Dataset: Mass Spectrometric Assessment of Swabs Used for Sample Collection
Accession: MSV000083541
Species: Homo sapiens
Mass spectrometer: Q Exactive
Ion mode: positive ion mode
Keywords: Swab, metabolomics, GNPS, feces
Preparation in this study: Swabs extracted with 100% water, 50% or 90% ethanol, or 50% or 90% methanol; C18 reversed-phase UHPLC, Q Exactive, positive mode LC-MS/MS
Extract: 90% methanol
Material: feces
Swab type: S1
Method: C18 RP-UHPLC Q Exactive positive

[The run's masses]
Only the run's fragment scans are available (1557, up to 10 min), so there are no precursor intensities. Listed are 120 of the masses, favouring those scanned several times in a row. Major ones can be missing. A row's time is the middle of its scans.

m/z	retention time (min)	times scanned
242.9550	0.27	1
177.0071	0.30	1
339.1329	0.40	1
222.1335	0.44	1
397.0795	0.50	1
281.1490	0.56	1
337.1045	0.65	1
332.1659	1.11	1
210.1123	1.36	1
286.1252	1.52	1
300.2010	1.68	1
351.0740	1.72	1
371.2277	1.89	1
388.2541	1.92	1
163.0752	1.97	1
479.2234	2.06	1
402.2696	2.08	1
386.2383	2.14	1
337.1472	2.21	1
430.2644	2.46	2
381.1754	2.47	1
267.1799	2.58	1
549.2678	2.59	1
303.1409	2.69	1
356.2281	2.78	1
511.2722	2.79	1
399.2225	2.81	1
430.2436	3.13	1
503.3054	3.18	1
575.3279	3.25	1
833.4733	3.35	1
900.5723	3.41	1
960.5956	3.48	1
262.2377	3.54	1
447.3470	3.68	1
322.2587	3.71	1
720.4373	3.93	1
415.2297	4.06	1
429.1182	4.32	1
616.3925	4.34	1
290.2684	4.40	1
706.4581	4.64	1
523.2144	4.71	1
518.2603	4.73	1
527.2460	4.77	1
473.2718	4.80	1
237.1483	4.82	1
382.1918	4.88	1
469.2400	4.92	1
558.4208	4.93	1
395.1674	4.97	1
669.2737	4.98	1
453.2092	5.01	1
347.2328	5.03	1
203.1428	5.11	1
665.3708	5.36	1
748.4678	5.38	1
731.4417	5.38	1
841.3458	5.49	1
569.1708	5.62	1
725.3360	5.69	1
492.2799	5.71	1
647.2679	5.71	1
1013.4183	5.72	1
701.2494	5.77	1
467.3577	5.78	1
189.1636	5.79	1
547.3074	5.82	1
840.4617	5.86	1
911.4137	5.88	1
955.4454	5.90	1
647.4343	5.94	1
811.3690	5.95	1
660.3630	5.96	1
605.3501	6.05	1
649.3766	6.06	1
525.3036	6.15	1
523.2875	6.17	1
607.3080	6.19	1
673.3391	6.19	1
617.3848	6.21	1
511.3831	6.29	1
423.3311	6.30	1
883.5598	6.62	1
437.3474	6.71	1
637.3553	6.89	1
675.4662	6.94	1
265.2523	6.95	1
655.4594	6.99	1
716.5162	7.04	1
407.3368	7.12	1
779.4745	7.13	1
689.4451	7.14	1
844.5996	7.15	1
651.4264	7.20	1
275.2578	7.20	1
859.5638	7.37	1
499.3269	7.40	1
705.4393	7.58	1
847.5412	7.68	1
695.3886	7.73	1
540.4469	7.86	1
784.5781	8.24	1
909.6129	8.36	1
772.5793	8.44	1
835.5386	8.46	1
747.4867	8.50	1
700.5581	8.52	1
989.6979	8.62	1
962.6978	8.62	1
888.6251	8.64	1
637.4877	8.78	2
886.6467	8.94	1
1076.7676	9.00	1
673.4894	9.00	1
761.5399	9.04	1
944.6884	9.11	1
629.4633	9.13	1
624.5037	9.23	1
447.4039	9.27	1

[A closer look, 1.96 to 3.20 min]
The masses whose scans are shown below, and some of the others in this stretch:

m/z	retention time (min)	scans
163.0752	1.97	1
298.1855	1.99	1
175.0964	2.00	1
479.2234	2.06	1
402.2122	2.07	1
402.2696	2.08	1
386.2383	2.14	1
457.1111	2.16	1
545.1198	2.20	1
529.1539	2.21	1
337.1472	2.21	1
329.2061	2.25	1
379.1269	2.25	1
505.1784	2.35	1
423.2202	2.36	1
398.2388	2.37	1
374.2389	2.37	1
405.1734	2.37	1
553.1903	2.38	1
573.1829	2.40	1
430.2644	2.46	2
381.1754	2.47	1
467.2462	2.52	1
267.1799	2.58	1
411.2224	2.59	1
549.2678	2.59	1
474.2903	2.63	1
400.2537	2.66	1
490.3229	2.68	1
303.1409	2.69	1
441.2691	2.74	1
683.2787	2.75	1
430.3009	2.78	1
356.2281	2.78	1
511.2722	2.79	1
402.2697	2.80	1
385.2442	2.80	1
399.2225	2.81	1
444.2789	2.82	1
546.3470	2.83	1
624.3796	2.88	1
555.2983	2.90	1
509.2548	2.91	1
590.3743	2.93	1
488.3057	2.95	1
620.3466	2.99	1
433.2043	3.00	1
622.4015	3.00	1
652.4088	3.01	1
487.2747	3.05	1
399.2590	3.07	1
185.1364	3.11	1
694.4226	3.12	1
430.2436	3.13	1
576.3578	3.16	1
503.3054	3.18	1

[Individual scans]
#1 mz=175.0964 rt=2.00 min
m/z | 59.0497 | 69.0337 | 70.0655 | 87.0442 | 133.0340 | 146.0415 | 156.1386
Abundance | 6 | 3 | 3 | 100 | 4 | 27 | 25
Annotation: Ion C8H15O4+, likely [M+H]+ of C8H14O4; structure open.
Structure candidates for C8H14O4 [M+H]+, most likely first: Fructone, CCOC(=O)CC1(C)OCCO1: 25% | 1,4-dioxan-2-yl 2-methylpropanoate, CC(C)C(=O)OC1COCCO1: 3% | something else: 72%
Peak formulas, by exact mass: 59.0497: C3H7O+ | 87.0442: C4H7O2+ loss of C4H8O2

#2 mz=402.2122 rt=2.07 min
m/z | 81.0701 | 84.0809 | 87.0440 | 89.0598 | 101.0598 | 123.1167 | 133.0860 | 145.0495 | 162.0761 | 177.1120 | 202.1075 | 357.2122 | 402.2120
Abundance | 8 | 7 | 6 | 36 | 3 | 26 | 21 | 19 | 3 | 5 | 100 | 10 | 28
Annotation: Ion C19H32NO8+, likely [M+H]+ of C19H31NO8; structure open.
Structure candidates for C19H31NO8 [M+H]+, most likely first: CC1(C)CC(OC(=O)CCC(=O)O)CC(C)(C)N1CCOC(=O)CCC(=O)O (in silico): 22% | something else: 78%
Peak formulas, by exact mass: 81.0701: C6H9+ | 84.0809: C5H10N+ | 87.0440: C4H7O2+ | 89.0598: C4H9O2+ | 123.1167: C9H15+ | 145.0495: C6H9O4+ | 202.1075: C9H16NO4+ | 402.2120: C19H32NO8+ precursor

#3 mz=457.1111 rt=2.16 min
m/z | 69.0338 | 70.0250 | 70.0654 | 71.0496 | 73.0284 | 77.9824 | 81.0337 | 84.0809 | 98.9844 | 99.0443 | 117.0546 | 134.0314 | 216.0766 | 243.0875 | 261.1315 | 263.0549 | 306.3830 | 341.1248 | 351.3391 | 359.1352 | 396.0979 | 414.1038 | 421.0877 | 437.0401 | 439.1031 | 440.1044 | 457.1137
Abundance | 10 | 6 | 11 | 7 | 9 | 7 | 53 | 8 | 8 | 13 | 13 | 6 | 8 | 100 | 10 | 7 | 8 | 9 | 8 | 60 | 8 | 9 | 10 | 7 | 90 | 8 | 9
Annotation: Tentative: flavin mononucleotide (C17H21N4O9P, [M+H]+), Cc1cc2nc3c(=O)[nH]c(=O)nc-3n(CC(O)C(O)C(O)COP(=O)(O)O)c2cc1C, or a close isomer.
Peak formulas, by exact mass: 69.0338: C4H5O+ | 70.0654: C4H8N+ | 71.0496: C4H7O+ | 81.0337: C5H5O+ | 84.0809: C5H10N+ | 98.9844: H4O4P+ | 99.0443: C5H7O2+ | 117.0546: C5H9O3+ | 216.0766: C11H10N3O2+ | 359.1352: C17H19N4O5+ loss of H3PO4 | 439.1031: C17H20N4O8P+ loss of H2O | 457.1137: C17H22N4O9P+ precursor

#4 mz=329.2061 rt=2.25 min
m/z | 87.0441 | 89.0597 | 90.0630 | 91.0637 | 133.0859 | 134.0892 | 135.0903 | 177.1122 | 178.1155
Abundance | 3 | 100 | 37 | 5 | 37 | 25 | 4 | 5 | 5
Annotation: Fragments with one fitting formula: 89.0597 C4H9O2+. Formula: undetermined. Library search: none.

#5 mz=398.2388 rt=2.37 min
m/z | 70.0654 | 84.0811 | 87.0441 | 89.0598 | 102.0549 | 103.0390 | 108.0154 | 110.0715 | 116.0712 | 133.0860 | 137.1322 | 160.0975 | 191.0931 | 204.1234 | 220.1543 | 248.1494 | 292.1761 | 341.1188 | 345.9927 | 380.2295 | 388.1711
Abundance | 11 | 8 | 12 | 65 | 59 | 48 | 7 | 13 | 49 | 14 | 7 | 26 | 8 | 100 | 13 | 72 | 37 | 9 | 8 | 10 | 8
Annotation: Ion C17H36NO9+, likely [M+H]+ of C17H35NO9; structure open.
Structure candidates for C17H35NO9 [M+H]+, most likely first: O=CN(CCOCCOCCOCCO)CCOCCOCCOCCO (in silico): 12% | something else: 88%
Peak formulas, by exact mass: 70.0654: C4H8N+ | 84.0811: C5H10N+ | 87.0441: C4H7O2+ | 89.0598: C4H9O2+ | 102.0549: C4H8NO2+ | 103.0390: C4H7O3+ | 116.0712: C5H10NO2+ | 137.1322: C10H17+ | 160.0975: C7H14NO3+ | 204.1234: C9H18NO4+ | 220.1543: C10H22NO4+ | 248.1494: C11H22NO5+ | 292.1761: C13H26NO6+ | 380.2295: C17H34NO8+ loss of H2O

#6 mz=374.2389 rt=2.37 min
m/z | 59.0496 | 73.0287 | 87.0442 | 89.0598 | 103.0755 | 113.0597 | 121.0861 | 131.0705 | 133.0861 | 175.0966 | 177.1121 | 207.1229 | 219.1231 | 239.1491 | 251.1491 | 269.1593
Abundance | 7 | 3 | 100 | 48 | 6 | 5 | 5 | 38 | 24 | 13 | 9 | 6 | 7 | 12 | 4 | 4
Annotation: Ion C15H36NO9+, likely [M+NH4]+ of C15H32O9; structure open. Likely class: Organooxygen compounds.
Structure candidates for C15H32O9 [M+NH4]+, most likely first: OCCOCCOCCOCCOCCOCCOCC(O)CO: 16% | something else: 84%
Peak formulas, by exact mass: 59.0496: C3H7O+ | 87.0442: C4H7O2+ | 89.0598: C4H9O2+ | 103.0755: C5H11O2+ | 113.0597: C6H9O2+ | 121.0861: C5H13O3+ | 131.0705: C6H11O3+ | 175.0966: C8H15O4+ | 239.1491: C10H23O6+

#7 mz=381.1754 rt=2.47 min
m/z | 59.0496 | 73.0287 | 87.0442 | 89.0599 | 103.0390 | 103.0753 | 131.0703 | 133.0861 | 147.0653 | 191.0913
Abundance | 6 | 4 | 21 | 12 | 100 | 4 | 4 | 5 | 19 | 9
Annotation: Ion C16H29O10+, likely [M+H]+ of C16H28O10; structure open.
Structure candidates for C16H28O10 [M+H]+, most likely first: 1,4,7,10,13,16,19,22-octaoxacyclotetracosane-2,14-dione, O=C1COCCOCCOCCOC(=O)COCCOCCOCCO1: 17% | something else: 83%
Peak formulas, by exact mass: 59.0496: C3H7O+ | 73.0287: C3H5O2+ | 87.0442: C4H7O2+ | 89.0599: C4H9O2+ | 103.0390: C4H7O3+ | 147.0653: C6H11O4+ | 191.0913: C8H15O5+

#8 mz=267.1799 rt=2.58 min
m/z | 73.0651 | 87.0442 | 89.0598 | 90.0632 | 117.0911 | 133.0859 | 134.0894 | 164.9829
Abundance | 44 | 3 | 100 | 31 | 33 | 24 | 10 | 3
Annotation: Ion C12H27O6+, likely [M+H]+ of C12H26O6; structure open. Likely class: Organooxygen compounds.
Structure candidates for C12H26O6 [M+H]+, most likely first: 3,6,9,12,15-Pentaoxaheptadecan-1-ol, CCOCCOCCOCCOCCOCCO: 45% | something else: 55%
Peak formulas, by exact mass: 73.0651: C4H9O+ | 89.0598: C4H9O2+ | 117.0911: C6H13O2+

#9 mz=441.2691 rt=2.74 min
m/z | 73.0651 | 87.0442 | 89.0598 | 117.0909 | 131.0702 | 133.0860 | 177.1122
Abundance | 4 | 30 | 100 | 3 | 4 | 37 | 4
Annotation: Ion formula C20H41O10+; adduct and structure open. Likely class: Organooxygen compounds.
Structure candidates, most likely first: decaethylene glycol, OCCOCCOCCOCCOCCOCCOCCOCCOCCOCCO as [M+H-H2O]+: 20% | CCOCCOCCOCCOCCOCCOCCOCCOCCC(=O)OC as [M+H]+: 10% | C=COCCOCCOCCOCCOCCOCCOCCOCCOCCO as [M+H]+ (in silico): 7% | 1,4,7,10,13,16,19,22,25,28-decaoxacyclotriacontane, C1COCCOCCOCCOCCOCCOCCOCCOCCOCCO1 as [M+H]+: 5% | something else: 58%
Peak formulas, by exact mass: 73.0651: C4H9O+ | 87.0442: C4H7O2+ | 89.0598: C4H9O2+ | 131.0702: C6H11O3+

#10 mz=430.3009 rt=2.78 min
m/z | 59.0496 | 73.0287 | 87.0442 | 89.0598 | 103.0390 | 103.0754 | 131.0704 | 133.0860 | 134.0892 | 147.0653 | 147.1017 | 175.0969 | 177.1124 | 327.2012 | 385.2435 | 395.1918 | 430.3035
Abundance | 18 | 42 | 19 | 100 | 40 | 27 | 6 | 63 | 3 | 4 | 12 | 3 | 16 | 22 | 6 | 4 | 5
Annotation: Ion C19H44NO9+, likely [M+NH4]+ of C19H40O9; structure open. Likely class: Organooxygen compounds.
Peak formulas, by exact mass: 59.0496: C3H7O+ | 73.0287: C3H5O2+ | 87.0442: C4H7O2+ | 89.0598: C4H9O2+ | 103.0390: C4H7O3+ | 103.0754: C5H11O2+ | 131.0704: C6H11O3+ | 147.1017: C7H15O3+ | 327.2012: C14H31O8+ | 385.2435: C17H37O9+ loss of C2H7N | 430.3035: C19H44NO9+ precursor

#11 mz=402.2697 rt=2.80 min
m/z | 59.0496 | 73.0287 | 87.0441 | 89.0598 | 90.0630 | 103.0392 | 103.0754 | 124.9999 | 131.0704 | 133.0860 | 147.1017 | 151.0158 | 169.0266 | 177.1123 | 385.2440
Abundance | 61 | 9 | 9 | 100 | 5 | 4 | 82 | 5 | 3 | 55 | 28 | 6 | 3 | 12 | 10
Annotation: Tentatively COCCOCCOCCOCCOCCOCCOCCOCCO (C17H36O9, [M+NH4]+). Likely class: Organooxygen compounds.
Structure candidates for C17H36O9 [M+NH4]+, most likely first: COCCOCCOCCOCCOCCOCCOCCOCCO: 69% | something else: 31%
Peak formulas, by exact mass: 59.0496: C3H7O+ | 73.0287: C3H5O2+ | 87.0441: C4H7O2+ | 89.0598: C4H9O2+ | 103.0754: C5H11O2+ | 147.1017: C7H15O3+ | 385.2440: C17H37O9+ loss of NH3

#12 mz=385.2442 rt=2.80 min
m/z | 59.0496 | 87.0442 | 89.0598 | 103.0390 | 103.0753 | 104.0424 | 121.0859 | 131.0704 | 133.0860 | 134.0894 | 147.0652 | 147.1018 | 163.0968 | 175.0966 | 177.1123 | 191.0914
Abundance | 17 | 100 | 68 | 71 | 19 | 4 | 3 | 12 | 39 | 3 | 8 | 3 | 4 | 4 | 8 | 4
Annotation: Appears at about the same time as scan 11, and together they fit one molecule, C17H36O9, as [M+NH4]+ there and [M+H]+ here. So this ion is probably C17H37O9+.
Structure candidates for C17H36O9 [M+H]+, most likely first: COCCOCCOCCOCCOCCOCCOCCOCCO: 49% | something else: 51%
Peak formulas, by exact mass: 59.0496: C3H7O+ | 87.0442: C4H7O2+ | 89.0598: C4H9O2+ | 103.0390: C4H7O3+ | 103.0753: C5H11O2+ | 131.0704: C6H11O3+ | 147.0652: C6H11O4+ | 175.0966: C8H15O4+ | 191.0914: C8H15O5+

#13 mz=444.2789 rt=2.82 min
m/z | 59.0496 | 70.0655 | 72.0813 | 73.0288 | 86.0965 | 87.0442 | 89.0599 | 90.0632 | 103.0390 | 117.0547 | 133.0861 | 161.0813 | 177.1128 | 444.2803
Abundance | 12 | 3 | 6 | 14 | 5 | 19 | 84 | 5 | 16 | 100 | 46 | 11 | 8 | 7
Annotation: Ion C19H42NO10+, likely [M+NH4]+ of C19H38O10; structure open. Likely class: Carboxylic acids and derivatives.
Peak formulas, by exact mass: 59.0496: C3H7O+ | 73.0288: C3H5O2+ | 87.0442: C4H7O2+ | 89.0599: C4H9O2+ | 103.0390: C4H7O3+ | 117.0547: C5H9O3+ | 161.0813: C7H13O4+ | 444.2803: C19H42NO10+ precursor

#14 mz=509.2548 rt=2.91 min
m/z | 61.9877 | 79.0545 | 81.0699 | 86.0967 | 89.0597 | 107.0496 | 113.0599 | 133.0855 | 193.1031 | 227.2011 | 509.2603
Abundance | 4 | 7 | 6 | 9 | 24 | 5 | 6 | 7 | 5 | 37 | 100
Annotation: Fragments with one fitting formula: 113.0599 C6H9O2+, 107.0496 C7H7O+, 89.0597 C4H9O2+, 86.0967 C5H12N+, 81.0699 C6H9+, 79.0545 C6H7+. Tentative formulas, best first: C18H41N2O14+, score 0.11. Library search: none.

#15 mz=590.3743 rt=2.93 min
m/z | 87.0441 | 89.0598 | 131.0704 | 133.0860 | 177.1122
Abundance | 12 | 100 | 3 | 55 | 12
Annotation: Ion C26H56NO13+, likely [M+NH4]+ of C26H52O13; structure open.
Structure candidates, most likely first: CC(C)(C)OC(=O)COCCOCCOCCOCCOCCOCCOCCOCCOCCOCCO as [M+NH4]+: 19% | NCCOCCOCCOCCOCCOCCOCCOCCOCCOCCOCCOCCOCCO as [M+H]+: 7% | CCOCCOCCOCCOCCOCCOCCOCCOCCOCCOCCOCCC(=O)OC as [M+NH4]+: 5% | OCCOCCOCCOCCOCCOCCNCCOCCOCCOCCOCCOCCOCCO as [M+H]+: 4% | C1COCCOCCOCCOCCOCCOCCOCCOCCOCCOCCOCCOCCO1 as [M+NH4]+: 4% | something else: 61%
Peak formulas, by exact mass: 87.0441: C4H7O2+ | 89.0598: C4H9O2+

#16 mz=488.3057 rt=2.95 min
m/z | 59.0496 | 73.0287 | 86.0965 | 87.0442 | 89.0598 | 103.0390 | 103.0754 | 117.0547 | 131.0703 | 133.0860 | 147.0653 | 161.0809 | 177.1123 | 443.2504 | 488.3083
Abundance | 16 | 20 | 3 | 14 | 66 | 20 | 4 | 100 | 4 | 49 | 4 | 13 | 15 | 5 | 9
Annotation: Ion C21H46NO11+, likely [M+NH4]+ of C21H42O11; structure open. Likely class: Carboxylic acids and derivatives.
Structure candidates for C21H42O11 [M+NH4]+, most likely first: CCOCCOCCOCCOCCOCCOCCOCCOCCOCC(=O)OC: 40% | CCOC(=O)CCOCCOCCOCCOCCOCCOCCOCCOCCO: 25% | something else: 35%
Peak formulas, by exact mass: 59.0496: C3H7O+ | 73.0287: C3H5O2+ | 87.0442: C4H7O2+ | 89.0598: C4H9O2+ | 103.0390: C4H7O3+ | 103.0754: C5H11O2+ | 117.0547: C5H9O3+ | 131.0703: C6H11O3+ | 161.0809: C7H13O4+ | 443.2504: C19H39O11+ loss of C2H7N | 488.3083: C21H46NO11+ precursor

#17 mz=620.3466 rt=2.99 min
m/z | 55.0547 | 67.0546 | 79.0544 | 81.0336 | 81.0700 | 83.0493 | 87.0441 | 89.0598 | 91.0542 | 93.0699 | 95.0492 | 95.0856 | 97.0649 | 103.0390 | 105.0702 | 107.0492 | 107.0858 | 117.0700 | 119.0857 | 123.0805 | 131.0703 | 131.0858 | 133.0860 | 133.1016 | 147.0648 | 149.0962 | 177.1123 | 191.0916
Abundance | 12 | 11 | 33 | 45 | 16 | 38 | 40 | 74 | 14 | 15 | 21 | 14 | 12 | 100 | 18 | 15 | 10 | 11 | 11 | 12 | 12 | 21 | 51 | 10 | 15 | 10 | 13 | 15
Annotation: Fragments with one fitting formula: 149.0962 C10H13O+, 131.0858 C10H11+, 131.0703 C6H11O3+, 123.0805 C8H11O+, 119.0857 C9H11+, 117.0700 C9H9+, 107.0858 C8H11+, 107.0492 C7H7O+, 105.0702 C8H9+, 103.0390 C4H7O3+, 97.0649 C6H9O+, 95.0856 C7H11+, 95.0492 C6H7O+, 93.0699 C7H9+, 91.0542 C7H7+, 89.0598 C4H9O2+, 87.0441 C4H7O2+, 83.0493 C5H7O+, 81.0700 C6H9+, 81.0336 C5H5O+, 79.0544 C6H7+, 67.0546 C5H7+, 55.0547 C4H7+. Formula: undetermined. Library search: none.

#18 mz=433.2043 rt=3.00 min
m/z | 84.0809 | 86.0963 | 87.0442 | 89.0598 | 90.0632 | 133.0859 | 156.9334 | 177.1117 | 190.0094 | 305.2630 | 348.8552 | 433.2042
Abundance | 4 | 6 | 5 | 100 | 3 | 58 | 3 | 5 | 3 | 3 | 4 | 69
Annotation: Ion C18H34NaO10+, likely [M+Na]+ of C18H34O10; structure open. Another ion of the same compound would help confirm this.
Peak formulas, by exact mass: 87.0442: C4H7O2+ | 89.0598: C4H9O2+ | 433.2042: C18H34NaO10+ precursor

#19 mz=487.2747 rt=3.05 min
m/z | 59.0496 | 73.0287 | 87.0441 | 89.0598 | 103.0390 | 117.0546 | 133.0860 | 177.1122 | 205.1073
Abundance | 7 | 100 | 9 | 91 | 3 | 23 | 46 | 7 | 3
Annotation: Ion formula probably C21H43O12+.
Structure candidates for C21H42O12 [M+H]+, most likely first: O=COCCOCCOCCOCCOCCOCCOCCOCCOCCOCCO (in silico): 14% | something else: 86%
Peak formulas, by exact mass: 59.0496: C3H7O+ | 73.0287: C3H5O2+ | 87.0441: C4H7O2+ | 89.0598: C4H9O2+ | 117.0546: C5H9O3+

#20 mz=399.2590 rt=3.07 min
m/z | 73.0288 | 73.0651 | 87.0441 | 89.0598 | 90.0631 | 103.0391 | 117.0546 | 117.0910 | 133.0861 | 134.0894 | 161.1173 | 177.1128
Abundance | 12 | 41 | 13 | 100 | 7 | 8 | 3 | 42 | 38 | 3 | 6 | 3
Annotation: Ion formula probably C18H39O9+. Another ion of the same compound would help confirm this.
Peak formulas, by exact mass: 73.0288: C3H5O2+ | 73.0651: C4H9O+ | 87.0441: C4H7O2+ | 89.0598: C4H9O2+ | 103.0391: C4H7O3+ | 117.0910: C6H13O2+ | 161.1173: C8H17O3+

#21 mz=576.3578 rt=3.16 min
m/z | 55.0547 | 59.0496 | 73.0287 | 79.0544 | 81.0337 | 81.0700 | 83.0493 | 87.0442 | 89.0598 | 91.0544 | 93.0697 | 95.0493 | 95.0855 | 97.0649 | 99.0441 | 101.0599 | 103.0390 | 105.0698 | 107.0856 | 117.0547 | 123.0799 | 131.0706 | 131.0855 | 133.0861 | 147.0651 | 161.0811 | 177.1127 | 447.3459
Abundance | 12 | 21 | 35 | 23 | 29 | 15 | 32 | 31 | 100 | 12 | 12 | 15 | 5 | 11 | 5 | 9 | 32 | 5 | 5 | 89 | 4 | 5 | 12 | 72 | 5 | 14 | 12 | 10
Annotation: Ion C25H54NO13+, likely [M+NH4]+ of C25H50O13; structure open.
Structure candidates for C25H50O13 [M+NH4]+, most likely first: CCOC(=O)CCOCCOCCOCCOCCOCCOCCOCCOCCOCCOCCO: 34% | CCOCCOCCOCCOCCOCCOCCOCCOCCOCCOCCOCC(=O)OC: 6% | something else: 60%
Peak formulas, by exact mass: 55.0547: C4H7+ | 59.0496: C3H7O+ | 73.0287: C3H5O2+ | 79.0544: C6H7+ | 81.0337: C5H5O+ | 81.0700: C6H9+ | 83.0493: C5H7O+ | 87.0442: C4H7O2+ | 89.0598: C4H9O2+ | 91.0544: C7H7+ | 93.0697: C7H9+ | 95.0493: C6H7O+ | 95.0855: C7H11+ | 97.0649: C6H9O+ | 99.0441: C5H7O2+ | 101.0599: C5H9O2+ | 103.0390: C4H7O3+ | 105.0698: C8H9+ | 107.0856: C8H11+ | 117.0547: C5H9O3+ | 123.0799: C8H11O+ | 131.0706: C6H11O3+ | 131.0855: C10H11+ | 147.0651: C6H11O4+ | 161.0811: C7H13O4+

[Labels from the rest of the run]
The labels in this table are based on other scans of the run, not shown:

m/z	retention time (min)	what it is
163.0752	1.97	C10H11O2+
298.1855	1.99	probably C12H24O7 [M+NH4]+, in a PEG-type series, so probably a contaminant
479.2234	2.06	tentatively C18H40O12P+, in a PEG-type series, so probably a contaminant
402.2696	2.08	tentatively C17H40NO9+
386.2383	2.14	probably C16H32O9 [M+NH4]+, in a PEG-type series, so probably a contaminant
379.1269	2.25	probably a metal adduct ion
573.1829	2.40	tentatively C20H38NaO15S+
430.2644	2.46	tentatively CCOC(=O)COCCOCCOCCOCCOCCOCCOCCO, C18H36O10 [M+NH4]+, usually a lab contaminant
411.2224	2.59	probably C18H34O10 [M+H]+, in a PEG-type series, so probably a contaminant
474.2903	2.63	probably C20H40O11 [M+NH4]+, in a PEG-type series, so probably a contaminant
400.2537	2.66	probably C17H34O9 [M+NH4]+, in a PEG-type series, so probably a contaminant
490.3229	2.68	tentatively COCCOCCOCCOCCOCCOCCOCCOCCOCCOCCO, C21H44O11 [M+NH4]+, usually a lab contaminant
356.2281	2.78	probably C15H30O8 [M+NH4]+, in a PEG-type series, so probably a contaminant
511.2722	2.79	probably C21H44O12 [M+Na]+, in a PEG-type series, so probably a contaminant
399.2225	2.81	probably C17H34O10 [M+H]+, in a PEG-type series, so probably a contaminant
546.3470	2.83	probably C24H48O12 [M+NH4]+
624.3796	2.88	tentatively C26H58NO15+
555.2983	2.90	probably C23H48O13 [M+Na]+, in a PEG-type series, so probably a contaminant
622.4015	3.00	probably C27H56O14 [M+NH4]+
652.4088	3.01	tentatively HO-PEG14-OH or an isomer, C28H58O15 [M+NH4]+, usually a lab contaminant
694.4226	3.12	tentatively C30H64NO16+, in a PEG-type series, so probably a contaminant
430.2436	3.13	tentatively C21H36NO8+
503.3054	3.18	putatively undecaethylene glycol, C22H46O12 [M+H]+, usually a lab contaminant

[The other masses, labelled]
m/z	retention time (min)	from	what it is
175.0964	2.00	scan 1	probably C8H14O4 [M+H]+
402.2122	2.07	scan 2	probably C19H31NO8 [M+H]+
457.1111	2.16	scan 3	tentatively flavin mononucleotide or an isomer, C17H21N4O9P [M+H]+
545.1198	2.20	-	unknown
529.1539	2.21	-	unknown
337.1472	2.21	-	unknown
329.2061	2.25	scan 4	unknown
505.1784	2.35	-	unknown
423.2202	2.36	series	likely a PEG-type polymer or detergent, in a series with steps of C2H4O
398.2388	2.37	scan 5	probably C17H35NO9 [M+H]+
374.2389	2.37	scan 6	probably C15H32O9 [M+NH4]+
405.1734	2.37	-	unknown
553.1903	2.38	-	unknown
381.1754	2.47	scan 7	probably C16H28O10 [M+H]+
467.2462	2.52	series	likely a PEG-type polymer or detergent, in a series with steps of C2H4O
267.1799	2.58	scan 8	probably C12H26O6 [M+H]+
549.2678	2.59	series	likely a PEG-type polymer or detergent, in a series with steps of C2H4O
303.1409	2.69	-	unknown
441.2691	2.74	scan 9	C20H41O10+, in a PEG-type series, so probably a contaminant
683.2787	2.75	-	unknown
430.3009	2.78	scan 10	probably C19H40O9 [M+NH4]+
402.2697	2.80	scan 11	tentatively COCCOCCOCCOCCOCCOCCOCCOCCO, C17H36O9 [M+NH4]+, usually a lab contaminant
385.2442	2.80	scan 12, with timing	probably [M+H]+ of the molecule that gives 402.2697 (tentatively COCCOCCOCCOCCOCCOCCOCCOCCO), usually a lab contaminant
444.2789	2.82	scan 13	probably C19H38O10 [M+NH4]+, in a PEG-type series, so probably a contaminant
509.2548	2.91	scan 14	unknown
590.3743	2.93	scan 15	probably C26H52O13 [M+NH4]+
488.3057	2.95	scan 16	probably C21H42O11 [M+NH4]+, in a PEG-type series, so probably a contaminant
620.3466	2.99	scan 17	unknown
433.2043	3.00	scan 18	probably C18H34O10 [M+Na]+
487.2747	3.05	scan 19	tentatively C21H43O12+, in a PEG-type series, so probably a contaminant
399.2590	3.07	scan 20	tentatively C18H39O9+
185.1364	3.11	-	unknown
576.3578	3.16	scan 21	probably C25H50O13 [M+NH4]+, in a PEG-type series, so probably a contaminant

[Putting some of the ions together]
- At 2.80 min, 2 masses probably come from one molecule, tentatively COCCOCCOCCOCCOCCOCCOCCOCCO (C17H36O9), usually a lab contaminant: 402.2697 [M+NH4]+ and 385.2442 [M+H]+.